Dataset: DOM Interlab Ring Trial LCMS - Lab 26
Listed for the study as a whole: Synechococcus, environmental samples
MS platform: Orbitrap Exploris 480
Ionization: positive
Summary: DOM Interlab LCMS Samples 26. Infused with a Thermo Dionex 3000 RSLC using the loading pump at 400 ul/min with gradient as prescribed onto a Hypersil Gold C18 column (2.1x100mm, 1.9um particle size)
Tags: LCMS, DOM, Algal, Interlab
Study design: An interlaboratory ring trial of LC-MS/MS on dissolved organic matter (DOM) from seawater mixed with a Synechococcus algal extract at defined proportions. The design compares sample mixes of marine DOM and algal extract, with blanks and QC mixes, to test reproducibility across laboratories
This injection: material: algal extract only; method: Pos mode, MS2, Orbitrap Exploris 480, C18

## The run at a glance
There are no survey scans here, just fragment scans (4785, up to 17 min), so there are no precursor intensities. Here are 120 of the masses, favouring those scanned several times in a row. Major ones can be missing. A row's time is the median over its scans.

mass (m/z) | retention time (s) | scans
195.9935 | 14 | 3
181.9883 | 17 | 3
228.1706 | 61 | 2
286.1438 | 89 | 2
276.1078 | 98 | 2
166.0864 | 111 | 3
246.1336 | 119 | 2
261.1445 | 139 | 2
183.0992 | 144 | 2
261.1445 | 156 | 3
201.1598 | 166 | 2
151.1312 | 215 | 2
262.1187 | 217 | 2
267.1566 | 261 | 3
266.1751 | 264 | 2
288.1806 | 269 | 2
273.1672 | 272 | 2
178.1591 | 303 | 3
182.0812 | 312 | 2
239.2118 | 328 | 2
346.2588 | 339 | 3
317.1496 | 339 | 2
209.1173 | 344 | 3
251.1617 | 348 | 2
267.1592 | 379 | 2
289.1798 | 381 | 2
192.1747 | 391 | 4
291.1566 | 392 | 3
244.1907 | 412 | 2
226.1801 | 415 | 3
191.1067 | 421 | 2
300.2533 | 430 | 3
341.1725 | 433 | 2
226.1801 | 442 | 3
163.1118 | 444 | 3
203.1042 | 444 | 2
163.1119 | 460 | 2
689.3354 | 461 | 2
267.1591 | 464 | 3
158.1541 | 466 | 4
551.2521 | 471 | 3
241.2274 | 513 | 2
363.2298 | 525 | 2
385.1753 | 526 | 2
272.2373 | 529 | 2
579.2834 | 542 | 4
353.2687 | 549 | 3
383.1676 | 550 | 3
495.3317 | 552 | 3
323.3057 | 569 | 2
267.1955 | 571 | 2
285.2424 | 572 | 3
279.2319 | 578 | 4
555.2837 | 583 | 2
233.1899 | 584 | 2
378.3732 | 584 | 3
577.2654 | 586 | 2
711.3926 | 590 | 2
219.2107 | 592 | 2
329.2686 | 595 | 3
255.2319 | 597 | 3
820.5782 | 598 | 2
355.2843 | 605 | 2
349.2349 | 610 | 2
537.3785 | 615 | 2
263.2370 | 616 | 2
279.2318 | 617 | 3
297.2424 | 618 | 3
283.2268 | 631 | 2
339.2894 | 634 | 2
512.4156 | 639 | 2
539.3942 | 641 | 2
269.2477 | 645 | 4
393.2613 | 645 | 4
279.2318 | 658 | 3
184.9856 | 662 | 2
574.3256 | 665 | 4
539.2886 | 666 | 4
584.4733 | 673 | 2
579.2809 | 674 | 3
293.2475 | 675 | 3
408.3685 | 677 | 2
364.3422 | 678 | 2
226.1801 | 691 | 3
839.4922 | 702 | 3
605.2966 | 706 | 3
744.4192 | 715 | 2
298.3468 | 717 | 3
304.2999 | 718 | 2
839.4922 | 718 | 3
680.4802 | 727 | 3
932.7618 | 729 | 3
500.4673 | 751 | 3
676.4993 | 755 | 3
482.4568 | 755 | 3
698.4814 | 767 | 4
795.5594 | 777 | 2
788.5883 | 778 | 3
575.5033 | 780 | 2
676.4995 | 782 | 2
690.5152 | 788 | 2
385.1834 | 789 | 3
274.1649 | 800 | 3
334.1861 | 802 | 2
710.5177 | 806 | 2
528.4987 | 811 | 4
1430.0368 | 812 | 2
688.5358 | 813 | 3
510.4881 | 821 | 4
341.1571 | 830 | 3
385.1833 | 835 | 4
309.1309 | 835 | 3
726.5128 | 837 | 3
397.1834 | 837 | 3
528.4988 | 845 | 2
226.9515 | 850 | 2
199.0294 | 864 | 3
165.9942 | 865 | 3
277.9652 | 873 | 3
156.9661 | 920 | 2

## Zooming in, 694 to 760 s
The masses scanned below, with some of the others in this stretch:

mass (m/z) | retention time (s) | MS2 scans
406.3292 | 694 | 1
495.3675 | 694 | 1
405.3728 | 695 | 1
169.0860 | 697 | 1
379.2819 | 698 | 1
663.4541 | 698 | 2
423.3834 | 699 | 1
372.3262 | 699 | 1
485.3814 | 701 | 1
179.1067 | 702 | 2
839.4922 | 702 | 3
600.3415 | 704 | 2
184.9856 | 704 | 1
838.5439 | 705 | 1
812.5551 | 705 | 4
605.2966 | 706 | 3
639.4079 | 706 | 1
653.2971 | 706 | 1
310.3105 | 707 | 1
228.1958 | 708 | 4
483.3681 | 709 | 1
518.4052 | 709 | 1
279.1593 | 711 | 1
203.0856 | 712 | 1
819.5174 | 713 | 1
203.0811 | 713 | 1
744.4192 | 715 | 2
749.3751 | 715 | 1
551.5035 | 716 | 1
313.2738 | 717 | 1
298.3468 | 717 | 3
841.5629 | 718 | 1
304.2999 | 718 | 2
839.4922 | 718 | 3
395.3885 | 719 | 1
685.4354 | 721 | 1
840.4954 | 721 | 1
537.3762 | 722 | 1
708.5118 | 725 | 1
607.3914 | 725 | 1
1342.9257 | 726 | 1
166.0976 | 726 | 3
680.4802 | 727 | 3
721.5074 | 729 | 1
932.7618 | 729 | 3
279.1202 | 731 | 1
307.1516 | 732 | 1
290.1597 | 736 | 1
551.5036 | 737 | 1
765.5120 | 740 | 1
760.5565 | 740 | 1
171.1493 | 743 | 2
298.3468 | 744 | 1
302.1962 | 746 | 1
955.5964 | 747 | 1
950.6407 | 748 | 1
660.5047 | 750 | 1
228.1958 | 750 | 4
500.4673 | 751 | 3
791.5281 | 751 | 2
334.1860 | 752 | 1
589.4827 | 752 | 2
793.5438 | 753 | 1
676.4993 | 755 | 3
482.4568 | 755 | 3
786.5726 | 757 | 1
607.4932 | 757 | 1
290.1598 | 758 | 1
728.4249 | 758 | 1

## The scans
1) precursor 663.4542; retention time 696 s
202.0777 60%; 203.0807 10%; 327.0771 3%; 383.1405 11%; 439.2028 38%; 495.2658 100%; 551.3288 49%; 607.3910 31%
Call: Tentative: Tris(2,4-di-tert-butylphenyl)phosphate (C42H63O4P, [M+H]+), CC(C)(C)c1cc(C(C)(C)C)ccc1OP(=O)(Oc1ccc(C(C)(C)C)cc1C(C)(C)C)Oc1ccc(C(C)(C)C)cc1C(C)(C)C, or a close isomer.
Assigned peaks: m/z 607.3910 C38H56O4P+ (C4H8 lost); m/z 551.3288 C34H48O4P+; m/z 495.2658 C30H40O4P+; m/z 439.2028 C26H32O4P+; m/z 383.1405 C22H24O4P+

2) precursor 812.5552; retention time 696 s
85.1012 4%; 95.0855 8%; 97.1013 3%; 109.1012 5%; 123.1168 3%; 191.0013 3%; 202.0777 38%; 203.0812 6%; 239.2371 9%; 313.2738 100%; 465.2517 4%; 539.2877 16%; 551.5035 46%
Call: Lipid: SQDG 16:0_16:0 (C41H78O12S, [M+NH4]+).
Assigned peaks: m/z 551.5035 C35H67O4+; m/z 539.2877 C25H47O10S+; m/z 313.2738 C19H37O3+; m/z 239.2371 C16H31O+; m/z 109.1012 C8H13+; m/z 95.0855 C7H11+; m/z 85.1012 C6H13+

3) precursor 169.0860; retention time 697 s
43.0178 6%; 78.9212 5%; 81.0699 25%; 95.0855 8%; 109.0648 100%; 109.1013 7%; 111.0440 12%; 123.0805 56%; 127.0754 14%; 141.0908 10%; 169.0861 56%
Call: Likely formula C9H12O3 ([M+H]+, ion C9H13O3+).
Assigned peaks: m/z 169.0861 precursor; m/z 141.0908 C8H13O2+ (CO lost); m/z 127.0754 C7H11O2+ (C2H2O lost); m/z 123.0805 C8H11O+ (CH2O2 lost); m/z 111.0440 C6H7O2+ (C3H6O lost); m/z 109.0648 C7H9O+ (C2H4O2 lost); m/z 95.0855 C7H11+ (C2H2O3 lost); m/z 81.0699 C6H9+ (C3H4O3 lost); m/z 43.0178 C2H3O+
Chance of each structure for C9H12O3 [M+H]+: 3-methyl-2-(3-oxobutyl)-2H-furan-5-one, CC(=O)CCC1OC(=O)C=C1C, p=27%; 3,5-dimethyl-5-(2-oxopropyl)furan-2-one, CC(=O)CC1(C)C=C(C)C(=O)O1, p=14%; CC(=O)CCC1=C(C)COC1=O (in silico), p=5%; other, p=54%

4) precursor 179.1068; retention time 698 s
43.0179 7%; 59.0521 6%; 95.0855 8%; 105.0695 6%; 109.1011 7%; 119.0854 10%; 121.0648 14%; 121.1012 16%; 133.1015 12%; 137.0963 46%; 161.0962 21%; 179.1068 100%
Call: Ion formula C11H15O2+; adduct and structure open.
Assigned peaks: m/z 179.1068 precursor; m/z 161.0962 C11H13O+ (H2O lost); m/z 137.0963 C9H13O+ (C2H2O lost); m/z 133.1015 C10H13+ (CH2O2 lost); m/z 121.1012 C9H13+ (C2H2O2 lost); m/z 121.0648 C8H9O+ (C3H6O lost); m/z 119.0854 C9H11+ (C2H4O2 lost); m/z 109.1011 C8H13+ (C3H2O2 lost); m/z 105.0695 C8H9+ (C3H6O2 lost); m/z 95.0855 C7H11+ (C4H4O2 lost); m/z 43.0179 C2H3O+

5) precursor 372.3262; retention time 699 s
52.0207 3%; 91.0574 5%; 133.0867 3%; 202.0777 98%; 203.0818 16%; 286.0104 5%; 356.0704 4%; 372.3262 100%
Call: Ranked ion formulas (unconfirmed): C25H42NO+ 0.23.

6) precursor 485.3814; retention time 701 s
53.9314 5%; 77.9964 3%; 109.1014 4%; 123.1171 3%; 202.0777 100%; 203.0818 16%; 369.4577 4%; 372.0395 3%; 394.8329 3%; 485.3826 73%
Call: Ranked ion formulas (unconfirmed): C32H53OS+ 0.29.

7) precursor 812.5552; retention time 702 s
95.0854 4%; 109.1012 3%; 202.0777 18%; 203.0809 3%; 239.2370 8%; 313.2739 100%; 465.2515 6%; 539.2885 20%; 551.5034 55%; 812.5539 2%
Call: Lipid: SQDG 16:0_16:0 (C41H78O12S, [M+NH4]+).
Assigned peaks: m/z 812.5539 precursor; m/z 551.5034 C35H67O4+; m/z 539.2885 C25H47O10S+; m/z 465.2515 C22H41O8S+; m/z 313.2739 C19H37O3+; m/z 239.2370 C16H31O+

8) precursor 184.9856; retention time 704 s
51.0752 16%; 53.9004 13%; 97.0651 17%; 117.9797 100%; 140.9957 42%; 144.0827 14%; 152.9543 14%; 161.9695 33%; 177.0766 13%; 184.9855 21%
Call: Mass differences fit CO2 to 140.9957.

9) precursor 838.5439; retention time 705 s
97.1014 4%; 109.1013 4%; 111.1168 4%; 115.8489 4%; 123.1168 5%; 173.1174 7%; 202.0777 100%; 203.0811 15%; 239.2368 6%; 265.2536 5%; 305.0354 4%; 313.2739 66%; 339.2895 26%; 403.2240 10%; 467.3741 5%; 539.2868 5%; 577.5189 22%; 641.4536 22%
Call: Best ion formula, uncertain: C42H81NO13P+.
Assigned peaks: m/z 641.4536 C36H66O7P+; m/z 577.5189 C37H69O4+; m/z 467.3741 C28H51O5+; m/z 403.2240 C20H36O6P+; m/z 339.2895 C21H39O3+; m/z 313.2739 C19H37O3+; m/z 265.2536 C18H33O+; m/z 239.2368 C16H31O+; m/z 173.1174 C9H17O3+; m/z 123.1168 C9H15+; m/z 111.1168 C8H15+; m/z 109.1013 C8H13+

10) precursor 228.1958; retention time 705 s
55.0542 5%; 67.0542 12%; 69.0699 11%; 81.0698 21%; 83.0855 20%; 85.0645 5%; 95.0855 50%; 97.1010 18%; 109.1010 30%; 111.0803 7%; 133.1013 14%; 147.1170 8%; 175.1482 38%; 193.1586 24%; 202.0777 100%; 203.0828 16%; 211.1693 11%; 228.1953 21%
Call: Ion formula C13H26NO2+; adduct and structure open.
Assigned peaks: m/z 228.1953 precursor; m/z 211.1693 C13H23O2+ (NH3 lost); m/z 193.1586 C13H21O+ (H2O + NH3 lost); m/z 175.1482 C13H19+ (2 H2O + NH3 lost); m/z 147.1170 C11H15+; m/z 133.1013 C10H13+; m/z 111.0803 C7H11O+; m/z 109.1010 C8H13+; m/z 97.1010 C7H13+; m/z 95.0855 C7H11+; m/z 85.0645 C5H9O+; m/z 83.0855 C6H11+; m/z 81.0698 C6H9+; m/z 69.0699 C5H9+; m/z 67.0542 C5H7+; m/z 55.0542 C4H7+

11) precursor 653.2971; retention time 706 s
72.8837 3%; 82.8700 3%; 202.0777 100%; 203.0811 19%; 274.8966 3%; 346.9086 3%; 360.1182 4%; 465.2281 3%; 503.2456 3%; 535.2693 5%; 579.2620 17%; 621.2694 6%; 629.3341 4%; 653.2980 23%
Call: Likely formula C37H40N4O7 ([M+H]+, ion C37H41N4O7+). Likely class: Tetrapyrroles and derivatives. This scan alone may not settle the call.
Assigned peaks: m/z 653.2980 precursor; m/z 621.2694 C36H37N4O6+ (CH4O lost); m/z 579.2620 C36H37NO6+•
Chance of each structure for C37H40N4O7 [M+H]+: C=Cc1c(C)c2cc3nc(c4c5nc(cc6[nH]c(cc1[nH]2)c(C)c6CC)C(C)=C5C(=O)OC4(OC)C(=O)OC)C(CCC(=O)OC)C3C, p=27%; C=Cc1c2[nH]c(c1C)C=C1N=C(C(=C(O)C(=O)OC)C3=NC(=CC4=NC(=C2)C(C)=C4CC)C(C)=C3C(=O)OC)C(CCC(=O)OC)C1C, p=22%; CCC1=C(C=O)c2cc3[nH]c(cc4nc(c5c6[nH]c(cc1n2)c(C)c6C(=O)C5(OC)C(=O)OC)C(CCC(=O)OC)C4C)c(C)c3CC (in silico), p=3%; other, p=48%

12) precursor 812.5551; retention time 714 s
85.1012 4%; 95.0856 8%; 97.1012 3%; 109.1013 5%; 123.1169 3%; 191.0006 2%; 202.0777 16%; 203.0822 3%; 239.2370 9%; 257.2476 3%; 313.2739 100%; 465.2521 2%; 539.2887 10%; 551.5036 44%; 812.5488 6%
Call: Level 3: SQDG 16:0_16:0 | C41H78O12S | [M+NH4]+.
Assigned peaks: m/z 812.5488 precursor; m/z 551.5036 C35H67O4+; m/z 539.2887 C25H47O10S+; m/z 313.2739 C19H37O3+; m/z 239.2370 C16H31O+; m/z 109.1013 C8H13+; m/z 95.0856 C7H11+

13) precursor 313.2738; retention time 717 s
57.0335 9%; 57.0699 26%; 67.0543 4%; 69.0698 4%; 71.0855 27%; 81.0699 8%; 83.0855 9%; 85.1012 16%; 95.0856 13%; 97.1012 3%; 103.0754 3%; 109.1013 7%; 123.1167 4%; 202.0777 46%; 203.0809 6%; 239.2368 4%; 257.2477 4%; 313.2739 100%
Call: Ion formula C19H37O3+; adduct and structure open.
Assigned peaks: m/z 313.2739 precursor; m/z 257.2477 C16H33O2+ (C3H4O lost); m/z 239.2368 C16H31O+ (C3H6O2 lost); m/z 123.1167 C9H15+; m/z 109.1013 C8H13+; m/z 103.0754 C5H11O2+; m/z 97.1012 C7H13+; m/z 95.0856 C7H11+; m/z 85.1012 C6H13+; m/z 83.0855 C6H11+; m/z 81.0699 C6H9+; m/z 71.0855 C5H11+; m/z 69.0698 C5H9+; m/z 67.0543 C5H7+; m/z 57.0699 C4H9+; m/z 57.0335 C3H5O+

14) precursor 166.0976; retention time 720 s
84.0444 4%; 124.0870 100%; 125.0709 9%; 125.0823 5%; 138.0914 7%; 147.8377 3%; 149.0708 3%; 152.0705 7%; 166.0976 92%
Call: Likely formula C8H11N3O ([M+H]+, ion C8H12N3O+).
Assigned peaks: m/z 166.0976 precursor; m/z 125.0709 C6H9N2O+ (C2H3N lost); m/z 124.0870 C6H10N3+ (C2H2O lost); m/z 84.0444 C4H6NO+ (C4H6N2 lost)
Chance of each structure for C8H11N3O [M+H]+: N-(2,5-dimethylpyrimidin-4-yl)acetamide, CC(=O)Nc1nc(C)ncc1C (in silico), p=8%; N-(2,6-dimethylpyrimidin-4-yl)acetamide, CC(=O)Nc1cc(C)nc(C)n1 (in silico), p=6%; N-(4,6-dimethylpyrimidin-2-yl)acetamide, CC(=O)Nc1nc(C)cc(C)n1, p=6%; other, p=80%

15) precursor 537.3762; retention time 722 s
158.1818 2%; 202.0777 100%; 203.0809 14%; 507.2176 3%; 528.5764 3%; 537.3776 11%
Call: Ion formula C29H54NaO7+; adduct and structure open. Another ion of the same compound would help confirm this.

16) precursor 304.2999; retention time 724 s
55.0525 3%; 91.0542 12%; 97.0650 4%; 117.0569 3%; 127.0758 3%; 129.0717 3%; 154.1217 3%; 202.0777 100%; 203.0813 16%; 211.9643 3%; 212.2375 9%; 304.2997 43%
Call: Best ion formula, uncertain: C21H38N+. Some main peaks are unassigned, so the spectrum may be mixed.

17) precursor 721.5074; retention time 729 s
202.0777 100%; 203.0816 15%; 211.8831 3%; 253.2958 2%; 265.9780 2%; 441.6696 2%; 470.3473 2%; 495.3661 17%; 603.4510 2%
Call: Best ion formula, uncertain: C44H70N2O4P+. Another ion of the same compound would help confirm this.

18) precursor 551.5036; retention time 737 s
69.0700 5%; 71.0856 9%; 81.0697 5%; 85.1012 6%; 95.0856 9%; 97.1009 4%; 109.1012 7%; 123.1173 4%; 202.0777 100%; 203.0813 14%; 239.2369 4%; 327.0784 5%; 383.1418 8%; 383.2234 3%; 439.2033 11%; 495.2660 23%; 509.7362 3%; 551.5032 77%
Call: Best ion formula, uncertain: C35H67O4+. The call may need more than this one scan.

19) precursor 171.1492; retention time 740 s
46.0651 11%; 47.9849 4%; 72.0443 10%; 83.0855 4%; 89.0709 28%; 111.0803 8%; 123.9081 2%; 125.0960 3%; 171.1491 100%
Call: [M+H]+ of C9H18N2O, probably 3-Cyclohexyl-1,1-dimethylurea, CN(C)C(=O)NC1CCCCC1. Likely class: Organic carbonic acids and derivatives.
Assigned peaks: m/z 171.1491 precursor; m/z 125.0960 C8H13O+ (CH6N2 lost); m/z 111.0803 C7H11O+ (C2H8N2 lost); m/z 89.0709 C3H9N2O+ (C6H10 lost); m/z 83.0855 C6H11+ from *C1CCCCC1; m/z 72.0443 C3H6NO+ (C6H13N lost); m/z 46.0651 C2H8N+
Chance of each structure for C9H18N2O [M+H]+: 3-Cyclohexyl-1,1-dimethylurea, CN(C)C(=O)NC1CCCCC1, p=87%; other, p=13%

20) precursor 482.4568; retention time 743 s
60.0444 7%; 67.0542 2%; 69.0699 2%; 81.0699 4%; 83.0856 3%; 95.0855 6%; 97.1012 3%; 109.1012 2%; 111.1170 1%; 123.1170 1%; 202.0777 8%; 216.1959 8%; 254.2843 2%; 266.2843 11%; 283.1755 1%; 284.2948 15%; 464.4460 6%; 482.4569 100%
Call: Ion formula C30H60NO3+; adduct and structure open. Likely class: Sphingolipids.
Assigned peaks: m/z 482.4569 precursor; m/z 464.4460 C30H58NO2+ (H2O lost); m/z 284.2948 C18H38NO+; m/z 266.2843 C18H36N+; m/z 254.2843 C17H36N+; m/z 216.1959 C12H26NO2+; m/z 123.1170 C9H15+; m/z 111.1170 C8H15+; m/z 109.1012 C8H13+; m/z 97.1012 C7H13+; m/z 95.0855 C7H11+; m/z 83.0856 C6H11+; m/z 81.0699 C6H9+; m/z 69.0699 C5H9+; m/z 67.0542 C5H7+; m/z 60.0444 C2H6NO+

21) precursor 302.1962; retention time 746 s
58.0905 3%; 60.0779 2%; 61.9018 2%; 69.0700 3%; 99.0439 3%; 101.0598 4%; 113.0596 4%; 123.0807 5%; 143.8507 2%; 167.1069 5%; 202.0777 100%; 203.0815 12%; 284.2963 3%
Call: Best ion formula, uncertain: C15H28NO5+. Another ion of the same compound would help confirm this. Some main peaks are unassigned, so the spectrum may be mixed.

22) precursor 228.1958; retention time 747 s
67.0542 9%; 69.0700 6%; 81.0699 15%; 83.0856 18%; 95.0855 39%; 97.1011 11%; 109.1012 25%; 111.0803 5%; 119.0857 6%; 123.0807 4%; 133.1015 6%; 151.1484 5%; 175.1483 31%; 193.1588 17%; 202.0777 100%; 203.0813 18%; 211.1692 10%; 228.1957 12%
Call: Ion formula C13H26NO2+; adduct and structure open.
Assigned peaks: m/z 228.1957 precursor; m/z 211.1692 C13H23O2+ (NH3 lost); m/z 193.1588 C13H21O+ (H2O + NH3 lost); m/z 175.1483 C13H19+ (2 H2O + NH3 lost); m/z 151.1484 C11H19+ (C2H7NO2 lost); m/z 133.1015 C10H13+; m/z 123.0807 C8H11O+; m/z 119.0857 C9H11+; m/z 111.0803 C7H11O+; m/z 109.1012 C8H13+; m/z 97.1011 C7H13+; m/z 95.0855 C7H11+; m/z 83.0856 C6H11+; m/z 81.0699 C6H9+; m/z 69.0700 C5H9+; m/z 67.0542 C5H7+

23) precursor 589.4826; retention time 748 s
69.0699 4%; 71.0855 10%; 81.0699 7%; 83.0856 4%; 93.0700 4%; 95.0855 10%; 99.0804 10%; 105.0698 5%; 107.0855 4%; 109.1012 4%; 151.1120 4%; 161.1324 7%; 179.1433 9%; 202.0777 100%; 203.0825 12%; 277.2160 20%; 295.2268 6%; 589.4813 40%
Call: Best ion formula, uncertain: C37H65O5+. Another ion of the same compound would help confirm this.

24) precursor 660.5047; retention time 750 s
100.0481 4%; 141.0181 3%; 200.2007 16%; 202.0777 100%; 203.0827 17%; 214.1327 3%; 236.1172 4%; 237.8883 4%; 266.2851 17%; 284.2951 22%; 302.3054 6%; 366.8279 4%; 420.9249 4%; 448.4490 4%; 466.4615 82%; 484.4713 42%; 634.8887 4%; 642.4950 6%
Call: Likely formula C36H69NO9 ([M+H]+, ion C36H70NO9+). Likely class: Sphingolipids.
Assigned peaks: m/z 642.4950 C36H68NO8+ (H2O lost); m/z 484.4713 C30H62NO3+; m/z 466.4615 C30H60NO2+; m/z 302.3054 C18H40NO2+; m/z 284.2951 C18H38NO+; m/z 266.2851 C18H36N+; m/z 200.2007 C12H26NO+
Chance of each structure for C36H69NO9 [M+H]+: CCCCCCCCCCCCCCCC(O)C(COC1OC(C(=O)O)C(O)C(O)C1O)NC(=O)CCCCCCCCCCC (in silico), p=20%; other, p=80%

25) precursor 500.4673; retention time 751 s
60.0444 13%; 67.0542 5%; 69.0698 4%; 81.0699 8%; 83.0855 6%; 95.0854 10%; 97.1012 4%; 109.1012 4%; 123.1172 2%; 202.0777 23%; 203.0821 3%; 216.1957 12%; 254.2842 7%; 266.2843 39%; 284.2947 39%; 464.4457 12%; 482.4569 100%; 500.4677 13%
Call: Ion formula C30H62NO4+; adduct and structure open. Likely class: Sphingolipids.
Assigned peaks: m/z 500.4677 precursor; m/z 482.4569 C30H60NO3+ (H2O lost); m/z 464.4457 C30H58NO2+ (2 H2O lost); m/z 284.2947 C18H38NO+; m/z 266.2843 C18H36N+; m/z 254.2842 C17H36N+; m/z 216.1957 C12H26NO2+; m/z 109.1012 C8H13+; m/z 97.1012 C7H13+; m/z 95.0854 C7H11+; m/z 83.0855 C6H11+; m/z 81.0699 C6H9+; m/z 69.0698 C5H9+; m/z 67.0542 C5H7+; m/z 60.0444 C2H6NO+

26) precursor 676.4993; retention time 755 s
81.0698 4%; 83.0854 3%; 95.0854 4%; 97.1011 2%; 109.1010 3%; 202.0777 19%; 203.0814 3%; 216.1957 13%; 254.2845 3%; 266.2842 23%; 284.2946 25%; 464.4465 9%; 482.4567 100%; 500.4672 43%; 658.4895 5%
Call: Likely formula C36H69NO10 ([M+H]+, ion C36H70NO10+).
Assigned peaks: m/z 658.4895 C36H68NO9+ (H2O lost); m/z 500.4672 C30H62NO4+; m/z 482.4567 C30H60NO3+; m/z 464.4465 C30H58NO2+; m/z 284.2946 C18H38NO+; m/z 266.2842 C18H36N+; m/z 216.1957 C12H26NO2+; m/z 95.0854 C7H11+; m/z 81.0698 C6H9+
Chance of each structure for C36H69NO10 [M+H]+: CCCCCCCCCCCCCCCC(O)C(COC1OC(C(=O)O)C(O)C(O)C1O)NC(=O)C(O)CCCCCCCCCC (in silico), p=19%; other, p=81%

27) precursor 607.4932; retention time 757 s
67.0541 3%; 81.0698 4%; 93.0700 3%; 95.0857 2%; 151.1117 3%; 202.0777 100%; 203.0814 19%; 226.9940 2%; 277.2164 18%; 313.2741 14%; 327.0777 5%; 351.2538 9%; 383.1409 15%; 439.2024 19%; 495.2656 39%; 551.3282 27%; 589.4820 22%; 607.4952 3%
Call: Ion formula C37H67O6+; adduct and structure open.

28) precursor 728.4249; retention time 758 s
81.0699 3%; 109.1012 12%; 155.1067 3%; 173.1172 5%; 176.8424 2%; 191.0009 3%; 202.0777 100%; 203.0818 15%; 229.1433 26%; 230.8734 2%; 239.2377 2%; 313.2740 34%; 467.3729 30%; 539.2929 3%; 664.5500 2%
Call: By mass alone: 173.1172 C9H17O3+, 109.1012 C8H13+.

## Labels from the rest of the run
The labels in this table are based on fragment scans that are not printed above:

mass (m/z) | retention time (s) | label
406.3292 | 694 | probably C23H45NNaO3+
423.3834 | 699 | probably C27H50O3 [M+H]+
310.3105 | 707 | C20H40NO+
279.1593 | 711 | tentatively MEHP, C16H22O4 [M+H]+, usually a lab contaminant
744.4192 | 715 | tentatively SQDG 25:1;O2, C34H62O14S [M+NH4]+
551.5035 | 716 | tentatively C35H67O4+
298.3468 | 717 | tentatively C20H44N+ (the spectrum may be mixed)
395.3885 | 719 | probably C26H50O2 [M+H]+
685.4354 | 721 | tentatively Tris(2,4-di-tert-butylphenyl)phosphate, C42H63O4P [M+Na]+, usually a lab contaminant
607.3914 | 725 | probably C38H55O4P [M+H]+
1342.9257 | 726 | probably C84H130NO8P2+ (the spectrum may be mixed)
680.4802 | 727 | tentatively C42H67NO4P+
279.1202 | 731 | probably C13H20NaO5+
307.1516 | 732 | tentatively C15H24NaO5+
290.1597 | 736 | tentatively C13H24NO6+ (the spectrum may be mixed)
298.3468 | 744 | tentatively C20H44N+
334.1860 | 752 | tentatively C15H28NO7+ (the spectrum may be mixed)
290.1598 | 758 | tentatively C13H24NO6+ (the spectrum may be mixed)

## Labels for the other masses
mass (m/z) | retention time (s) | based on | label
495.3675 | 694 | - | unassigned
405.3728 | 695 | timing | probably [M+H-H2O]+ of the molecule that gives 423.3834 (C27H50O3)
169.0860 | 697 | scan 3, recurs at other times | probably C9H12O3 [M+H]+ (perhaps background, or a peak's tail)
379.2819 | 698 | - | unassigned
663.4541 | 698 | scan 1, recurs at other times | tentatively Tris(2,4-di-tert-butylphenyl)phosphate or an isomer, C42H63O4P [M+H]+, usually a lab contaminant (perhaps background, or a peak's tail)
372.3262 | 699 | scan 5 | unassigned
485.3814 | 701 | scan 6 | unassigned
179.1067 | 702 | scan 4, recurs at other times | C11H15O2+ (perhaps background, or a peak's tail)
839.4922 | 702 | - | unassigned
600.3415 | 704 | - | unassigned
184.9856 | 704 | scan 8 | unassigned
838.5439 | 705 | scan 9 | tentatively C42H81NO13P+
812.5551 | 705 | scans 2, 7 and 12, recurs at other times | SQDG 16:0_16:0, C41H78O12S [M+NH4]+ (perhaps background, or a peak's tail)
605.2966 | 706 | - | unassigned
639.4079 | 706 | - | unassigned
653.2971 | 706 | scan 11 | probably C37H40N4O7 [M+H]+
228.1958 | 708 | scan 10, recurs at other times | C13H26NO2+ (perhaps background, or a peak's tail)
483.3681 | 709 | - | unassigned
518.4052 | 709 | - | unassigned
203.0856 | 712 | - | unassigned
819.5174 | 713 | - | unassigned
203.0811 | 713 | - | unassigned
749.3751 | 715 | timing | probably [M+Na]+ of the molecule that gives 744.4192 (tentatively SQDG 25:1;O2)
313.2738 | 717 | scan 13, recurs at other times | C19H37O3+ (perhaps background, or a peak's tail)
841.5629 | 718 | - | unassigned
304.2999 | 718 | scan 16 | tentatively C21H38N+ (the spectrum may be mixed)
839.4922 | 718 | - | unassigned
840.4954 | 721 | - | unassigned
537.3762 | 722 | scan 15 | probably C29H54NaO7+
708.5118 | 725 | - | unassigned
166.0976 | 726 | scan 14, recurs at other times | probably C8H11N3O [M+H]+ (perhaps background, or a peak's tail)
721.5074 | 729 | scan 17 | tentatively C44H70N2O4P+
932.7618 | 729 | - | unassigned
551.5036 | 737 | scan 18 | tentatively C35H67O4+
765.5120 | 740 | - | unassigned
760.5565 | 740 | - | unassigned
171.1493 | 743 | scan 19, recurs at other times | likely 3-Cyclohexyl-1,1-dimethylurea, C9H18N2O [M+H]+ (perhaps background, or a peak's tail)
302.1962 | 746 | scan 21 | tentatively C15H28NO5+ (the spectrum may be mixed)
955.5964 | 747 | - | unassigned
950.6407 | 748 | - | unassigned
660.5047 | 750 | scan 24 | probably C36H69NO9 [M+H]+
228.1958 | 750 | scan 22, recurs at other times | C13H26NO2+ (perhaps background, or a peak's tail)
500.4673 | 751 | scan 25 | C30H62NO4+
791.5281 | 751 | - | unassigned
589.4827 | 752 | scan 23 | tentatively C37H65O5+
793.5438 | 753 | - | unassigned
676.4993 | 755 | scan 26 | probably C36H69NO10 [M+H]+
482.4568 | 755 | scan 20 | C30H60NO3+
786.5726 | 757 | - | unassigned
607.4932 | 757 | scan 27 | probably C37H67O6+
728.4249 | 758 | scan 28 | unassigned

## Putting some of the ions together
- At 699 s, 2 masses probably come from one molecule, C27H50O3: 423.3834 [M+H]+ and 405.3728 [M+H-H2O]+.
- At 715 s, 2 masses probably come from one molecule, tentatively SQDG 25:1;O2 (C34H62O14S): 744.4192 [M+NH4]+ and 749.3751 [M+Na]+.